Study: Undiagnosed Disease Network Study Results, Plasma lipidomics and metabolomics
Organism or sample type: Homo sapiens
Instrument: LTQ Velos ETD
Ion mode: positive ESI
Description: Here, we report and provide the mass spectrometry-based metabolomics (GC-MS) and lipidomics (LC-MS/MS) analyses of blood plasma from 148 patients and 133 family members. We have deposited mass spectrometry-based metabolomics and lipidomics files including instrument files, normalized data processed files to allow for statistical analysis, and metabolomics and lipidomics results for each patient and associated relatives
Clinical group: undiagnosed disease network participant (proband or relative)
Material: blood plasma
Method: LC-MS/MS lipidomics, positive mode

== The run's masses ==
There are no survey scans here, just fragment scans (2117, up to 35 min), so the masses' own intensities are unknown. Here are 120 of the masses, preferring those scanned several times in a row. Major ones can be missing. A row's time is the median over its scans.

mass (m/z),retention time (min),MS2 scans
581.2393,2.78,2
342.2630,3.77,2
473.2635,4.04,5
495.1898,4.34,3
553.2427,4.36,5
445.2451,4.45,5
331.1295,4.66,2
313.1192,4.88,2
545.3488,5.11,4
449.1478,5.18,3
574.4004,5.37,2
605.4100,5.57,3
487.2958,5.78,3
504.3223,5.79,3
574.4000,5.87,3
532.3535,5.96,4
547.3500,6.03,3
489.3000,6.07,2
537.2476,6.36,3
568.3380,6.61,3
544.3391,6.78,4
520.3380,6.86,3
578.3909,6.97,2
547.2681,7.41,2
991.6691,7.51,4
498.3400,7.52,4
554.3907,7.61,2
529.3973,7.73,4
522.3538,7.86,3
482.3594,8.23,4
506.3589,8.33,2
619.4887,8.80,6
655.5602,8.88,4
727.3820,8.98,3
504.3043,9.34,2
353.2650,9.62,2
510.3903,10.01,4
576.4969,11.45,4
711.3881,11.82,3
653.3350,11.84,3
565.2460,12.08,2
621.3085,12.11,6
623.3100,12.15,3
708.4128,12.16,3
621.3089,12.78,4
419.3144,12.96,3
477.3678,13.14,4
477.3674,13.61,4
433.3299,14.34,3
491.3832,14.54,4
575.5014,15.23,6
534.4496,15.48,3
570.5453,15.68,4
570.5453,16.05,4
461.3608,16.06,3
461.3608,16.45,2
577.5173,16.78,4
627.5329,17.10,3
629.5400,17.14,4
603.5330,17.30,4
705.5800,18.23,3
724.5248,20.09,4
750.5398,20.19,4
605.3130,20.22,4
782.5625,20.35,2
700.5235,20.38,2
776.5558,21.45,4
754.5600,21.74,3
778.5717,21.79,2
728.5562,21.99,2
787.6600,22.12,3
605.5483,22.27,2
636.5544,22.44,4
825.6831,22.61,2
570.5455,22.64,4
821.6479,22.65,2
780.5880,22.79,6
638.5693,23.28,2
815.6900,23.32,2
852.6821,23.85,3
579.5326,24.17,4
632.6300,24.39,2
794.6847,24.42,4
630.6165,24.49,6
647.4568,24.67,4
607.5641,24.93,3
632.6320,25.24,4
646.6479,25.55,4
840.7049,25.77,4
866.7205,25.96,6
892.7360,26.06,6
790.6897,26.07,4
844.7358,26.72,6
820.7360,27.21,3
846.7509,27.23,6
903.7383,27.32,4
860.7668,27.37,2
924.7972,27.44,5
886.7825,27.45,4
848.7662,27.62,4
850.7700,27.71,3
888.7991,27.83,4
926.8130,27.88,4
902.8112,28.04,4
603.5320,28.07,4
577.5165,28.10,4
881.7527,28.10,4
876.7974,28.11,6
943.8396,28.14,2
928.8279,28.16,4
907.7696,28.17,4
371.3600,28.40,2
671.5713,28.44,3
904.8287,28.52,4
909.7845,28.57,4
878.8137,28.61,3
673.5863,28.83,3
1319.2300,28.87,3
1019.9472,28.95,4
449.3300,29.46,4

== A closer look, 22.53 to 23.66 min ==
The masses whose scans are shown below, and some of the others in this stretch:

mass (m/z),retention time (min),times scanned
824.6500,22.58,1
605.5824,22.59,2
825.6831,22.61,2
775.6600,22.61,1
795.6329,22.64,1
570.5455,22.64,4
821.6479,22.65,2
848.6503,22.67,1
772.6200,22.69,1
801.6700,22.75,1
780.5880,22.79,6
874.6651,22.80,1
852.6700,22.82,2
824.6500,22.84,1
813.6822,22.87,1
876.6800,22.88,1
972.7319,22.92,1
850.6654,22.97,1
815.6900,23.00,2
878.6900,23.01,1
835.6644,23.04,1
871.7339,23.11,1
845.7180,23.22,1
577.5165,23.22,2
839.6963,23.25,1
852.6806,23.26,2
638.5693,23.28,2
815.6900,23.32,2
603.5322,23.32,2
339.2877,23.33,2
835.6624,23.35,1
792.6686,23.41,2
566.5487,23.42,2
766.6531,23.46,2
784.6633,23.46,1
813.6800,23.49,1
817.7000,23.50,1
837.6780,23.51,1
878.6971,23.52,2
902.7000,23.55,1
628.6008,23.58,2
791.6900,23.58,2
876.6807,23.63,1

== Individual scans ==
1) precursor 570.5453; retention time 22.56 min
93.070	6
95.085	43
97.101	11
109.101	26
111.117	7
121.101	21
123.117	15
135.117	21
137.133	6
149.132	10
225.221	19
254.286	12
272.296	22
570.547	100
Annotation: Small ions: 149.132 C11H17+, 137.133 C10H17+, 135.117 C10H15+, 123.117 C9H15+, 121.101 C9H13+, 111.117 C8H15+, 109.101 C8H13+, 97.101 C7H13+, 95.085 C7H11+, 93.070 C7H9+. No confident formula. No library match.

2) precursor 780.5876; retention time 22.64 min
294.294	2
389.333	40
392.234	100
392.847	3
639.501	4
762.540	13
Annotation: Likely the lipid PE 40:3 (C45H84NO8P, [M+H-H2O]+). Estimated probability 0.72.
Peaks: m/z 392.234 C22H35NO3P+

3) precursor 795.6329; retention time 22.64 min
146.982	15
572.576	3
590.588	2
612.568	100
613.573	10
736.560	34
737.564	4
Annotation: Ion C44H89N2NaO6P+, likely [M+Na]+ of C44H89N2O6P; structure open. Estimated probability 0.78. Class: Sphingolipids.
Peaks: m/z 736.560 C41H80NNaO6P+ loss of C3H9N | m/z 146.982 C2H5NaO4P+

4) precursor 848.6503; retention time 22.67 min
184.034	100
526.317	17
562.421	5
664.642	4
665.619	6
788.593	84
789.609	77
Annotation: Ion formula C50H91NO7P+; adduct and structure open. This scan alone may not settle the call.

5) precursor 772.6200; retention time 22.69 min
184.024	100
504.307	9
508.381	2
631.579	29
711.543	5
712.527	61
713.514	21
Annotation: Tentative composition C44H87NO7P+. This scan alone may not settle the call.

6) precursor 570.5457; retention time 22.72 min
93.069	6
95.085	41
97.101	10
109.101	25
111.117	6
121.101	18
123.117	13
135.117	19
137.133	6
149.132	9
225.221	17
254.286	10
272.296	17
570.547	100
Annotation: Small ions: 149.132 C11H17+, 137.133 C10H17+, 135.117 C10H15+, 123.117 C9H15+, 121.101 C9H13+, 111.117 C8H15+, 109.101 C8H13+, 97.101 C7H13+, 95.085 C7H11+, 93.069 C7H9+. No confident formula. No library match.

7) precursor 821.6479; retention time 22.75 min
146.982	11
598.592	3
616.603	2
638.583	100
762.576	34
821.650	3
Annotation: Ion C46H91N2NaO6P+, likely [M+Na]+ of C46H91N2O6P; structure open. Estimated probability 0.99.
Peaks: m/z 821.650 C46H91N2NaO6P+ (precursor) | m/z 762.576 C43H82NNaO6P+ loss of C3H9N | m/z 146.982 C2H5NaO4P+

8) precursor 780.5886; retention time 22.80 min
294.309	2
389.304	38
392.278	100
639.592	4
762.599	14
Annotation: Tentative composition C45H83NO7P+. This scan alone may not settle the call. Estimated probability 0.83.
Peaks: m/z 392.278 C23H38NO4+ | m/z 389.304 C25H41O3+

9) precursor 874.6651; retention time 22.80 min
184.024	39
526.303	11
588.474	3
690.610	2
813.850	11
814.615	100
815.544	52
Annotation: Ion formula C52H93NO7P+; adduct and structure open. This scan alone may not settle the call.

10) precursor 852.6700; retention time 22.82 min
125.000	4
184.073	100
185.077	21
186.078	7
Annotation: Tentative composition C50H93NO7P+. What was isolated is the M+2 isotope of that ion. Estimated probability 0.55.

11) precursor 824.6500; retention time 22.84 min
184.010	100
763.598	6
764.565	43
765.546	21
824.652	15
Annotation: Ion formula C48H91NO7P+; adduct and structure open. This scan alone may not settle the call. Much of the strong signal is not assigned to this ion.

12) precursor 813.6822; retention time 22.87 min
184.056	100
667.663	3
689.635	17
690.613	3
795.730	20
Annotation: Tentative composition C47H94N2O6P+. This scan alone may not settle the call. Much of the strong signal is not assigned to this ion.

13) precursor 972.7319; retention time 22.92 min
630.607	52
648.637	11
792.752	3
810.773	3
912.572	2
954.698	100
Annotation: Ion formula C54H102NO13+; adduct and structure open. Estimated probability 1.00. Class: Sphingolipids.
Peaks: m/z 954.698 C54H98O13+•

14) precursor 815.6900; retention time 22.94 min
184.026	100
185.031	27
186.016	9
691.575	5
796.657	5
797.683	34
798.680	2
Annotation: Tentative composition C47H94N2O6P+. What was isolated is the M+2 isotope of that ion.

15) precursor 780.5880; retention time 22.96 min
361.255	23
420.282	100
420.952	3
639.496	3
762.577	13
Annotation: A weak lead: PE 40:3, C45H84NO8P, [M+H-H2O]+. This scan alone may not settle the call. Estimated probability 0.65.
Peaks: m/z 762.577 C45H81NO6P+ loss of H2O

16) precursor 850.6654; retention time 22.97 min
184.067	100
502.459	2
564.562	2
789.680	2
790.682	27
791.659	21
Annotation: Tentative composition C50H93NO7P+. Much of the strong signal is not assigned to this ion.

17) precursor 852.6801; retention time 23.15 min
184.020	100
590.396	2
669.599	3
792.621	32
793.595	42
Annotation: Tentative composition C50H95NO7P+. This scan alone may not settle the call. Much of the strong signal is not assigned to this ion.

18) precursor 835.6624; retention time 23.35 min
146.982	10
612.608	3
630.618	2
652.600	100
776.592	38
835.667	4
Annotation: Lipid SM 42:2;O2 (C47H93N2O6P, [M+Na]+); chains and positions are not fixed. Estimated probability 0.95.
Peaks: m/z 835.667 C47H93N2NaO6P+ (precursor) | m/z 776.592 C44H84NNaO6P+ loss of C3H9N | m/z 146.982 C2H5NaO4P+

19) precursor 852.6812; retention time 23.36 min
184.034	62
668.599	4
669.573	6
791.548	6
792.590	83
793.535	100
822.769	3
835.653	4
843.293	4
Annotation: Tentative composition C50H95NO7P+. This scan alone may not settle the call. Much of the strong signal is not assigned to this ion.

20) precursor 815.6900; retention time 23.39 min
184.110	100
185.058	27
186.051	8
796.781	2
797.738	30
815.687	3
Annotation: A weak lead: SM 42:2;O2, C47H93N2O6P, [M+H]+. What was isolated is the M+2 isotope of that ion. Estimated probability 0.56.

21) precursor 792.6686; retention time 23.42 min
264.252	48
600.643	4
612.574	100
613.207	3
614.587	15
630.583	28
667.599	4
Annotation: Ion formula C48H90NO7+; adduct and structure open. This scan alone may not settle the call.

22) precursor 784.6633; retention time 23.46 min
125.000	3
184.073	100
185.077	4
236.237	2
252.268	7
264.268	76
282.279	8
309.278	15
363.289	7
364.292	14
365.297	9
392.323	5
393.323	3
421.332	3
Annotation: The fragments point to hexosylceramide: HexCer 18:1;O2/22:0, C46H89NO8, [M+H]+. Double-bond positions are not determined.
Peaks: m/z 363.289 C23H39O3+ | m/z 309.278 C20H37O2+ | m/z 282.279 C18H36NO+ | m/z 264.268 C18H34N+ | m/z 252.268 C17H34N+

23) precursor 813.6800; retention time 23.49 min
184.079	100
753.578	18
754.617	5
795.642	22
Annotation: Tentative composition C47H94N2O6P+. This scan alone may not settle the call. Much of the strong signal is not assigned to this ion.

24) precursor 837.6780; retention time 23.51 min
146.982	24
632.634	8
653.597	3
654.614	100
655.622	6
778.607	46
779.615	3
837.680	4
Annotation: Likely the lipid SM 42:1;O2 (C47H95N2O6P, [M+Na]+). Estimated probability 0.82.
Peaks: m/z 837.680 C47H95N2NaO6P+ (precursor) | m/z 778.607 C44H86NNaO6P+ loss of C3H9N | m/z 654.614 C42H81NNaO2+ | m/z 632.634 C42H82NO2+ | m/z 146.982 C2H5NaO4P+

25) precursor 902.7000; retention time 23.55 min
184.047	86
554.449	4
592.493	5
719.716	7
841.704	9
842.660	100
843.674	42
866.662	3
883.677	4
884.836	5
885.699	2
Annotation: Tentative composition C54H97NO7P+. This scan alone may not settle the call.

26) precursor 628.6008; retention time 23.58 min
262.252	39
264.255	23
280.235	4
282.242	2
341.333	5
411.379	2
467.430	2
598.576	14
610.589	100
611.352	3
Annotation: Ion C42H78NO2+, likely [M+H-H2O]+ of C42H79NO3; structure open. Estimated probability 0.78.
Peaks: m/z 610.589 C42H76NO+ loss of H2O | m/z 262.252 C18H32N+

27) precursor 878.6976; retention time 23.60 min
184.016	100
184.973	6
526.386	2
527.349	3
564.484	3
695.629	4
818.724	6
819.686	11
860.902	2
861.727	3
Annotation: Tentative composition C52H97NO7P+. This scan alone may not settle the call. Estimated probability 0.69.
Peaks: m/z 819.686 C50H94NO5P+• | m/z 184.016 C7H7NO3P+

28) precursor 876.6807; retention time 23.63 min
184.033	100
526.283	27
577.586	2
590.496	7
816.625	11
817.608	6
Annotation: Tentative composition C52H95NO7P+. This scan alone may not settle the call. Much of the strong signal is not assigned to this ion.

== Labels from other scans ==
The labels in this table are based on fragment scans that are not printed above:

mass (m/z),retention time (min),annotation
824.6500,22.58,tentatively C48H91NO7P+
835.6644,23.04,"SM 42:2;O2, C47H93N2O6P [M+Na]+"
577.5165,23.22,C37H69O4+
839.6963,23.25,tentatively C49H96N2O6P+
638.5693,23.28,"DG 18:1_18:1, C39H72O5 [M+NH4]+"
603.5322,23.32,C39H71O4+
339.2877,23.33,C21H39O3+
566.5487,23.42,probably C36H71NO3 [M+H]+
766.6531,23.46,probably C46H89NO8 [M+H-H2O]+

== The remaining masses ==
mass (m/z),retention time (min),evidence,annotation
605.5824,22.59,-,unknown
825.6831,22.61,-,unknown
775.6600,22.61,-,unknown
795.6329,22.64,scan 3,probably C44H89N2O6P [M+Na]+
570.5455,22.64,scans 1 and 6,unknown
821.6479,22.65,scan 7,probably C46H91N2O6P [M+Na]+
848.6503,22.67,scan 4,probably C50H91NO7P+
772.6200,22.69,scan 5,tentatively C44H87NO7P+
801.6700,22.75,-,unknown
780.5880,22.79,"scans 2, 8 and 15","likely PE 40:3, C45H84NO8P [M+H-H2O]+"
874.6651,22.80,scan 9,probably C52H93NO7P+
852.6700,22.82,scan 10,perhaps an isotope peak of C50H93NO7P+
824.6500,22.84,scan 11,probably C48H91NO7P+ (the spectrum may be mixed)
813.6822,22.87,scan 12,tentatively C47H94N2O6P+ (the spectrum may be mixed)
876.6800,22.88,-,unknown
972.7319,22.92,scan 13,C54H102NO13+
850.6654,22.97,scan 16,tentatively C50H93NO7P+ (the spectrum may be mixed)
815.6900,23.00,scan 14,perhaps an isotope peak of C47H94N2O6P+
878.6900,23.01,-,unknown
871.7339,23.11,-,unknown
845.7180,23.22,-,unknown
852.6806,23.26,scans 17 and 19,tentatively C50H95NO7P+ (the spectrum may be mixed)
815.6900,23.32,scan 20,perhaps an isotope peak of C47H94N2O6P+
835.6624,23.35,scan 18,"SM 42:2;O2, C47H93N2O6P [M+Na]+"
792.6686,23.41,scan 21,probably C48H90NO7+
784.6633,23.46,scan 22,"HexCer 18:1;O2/22:0, C46H89NO8 [M+H]+"
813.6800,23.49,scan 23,tentatively C47H94N2O6P+ (the spectrum may be mixed)
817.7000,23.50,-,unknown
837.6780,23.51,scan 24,"likely SM 42:1;O2, C47H95N2O6P [M+Na]+"
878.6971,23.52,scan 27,tentatively C52H97NO7P+
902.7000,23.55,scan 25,tentatively C54H97NO7P+
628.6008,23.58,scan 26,probably C42H79NO3 [M+H-H2O]+
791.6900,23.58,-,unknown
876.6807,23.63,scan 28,tentatively C52H95NO7P+ (the spectrum may be mixed)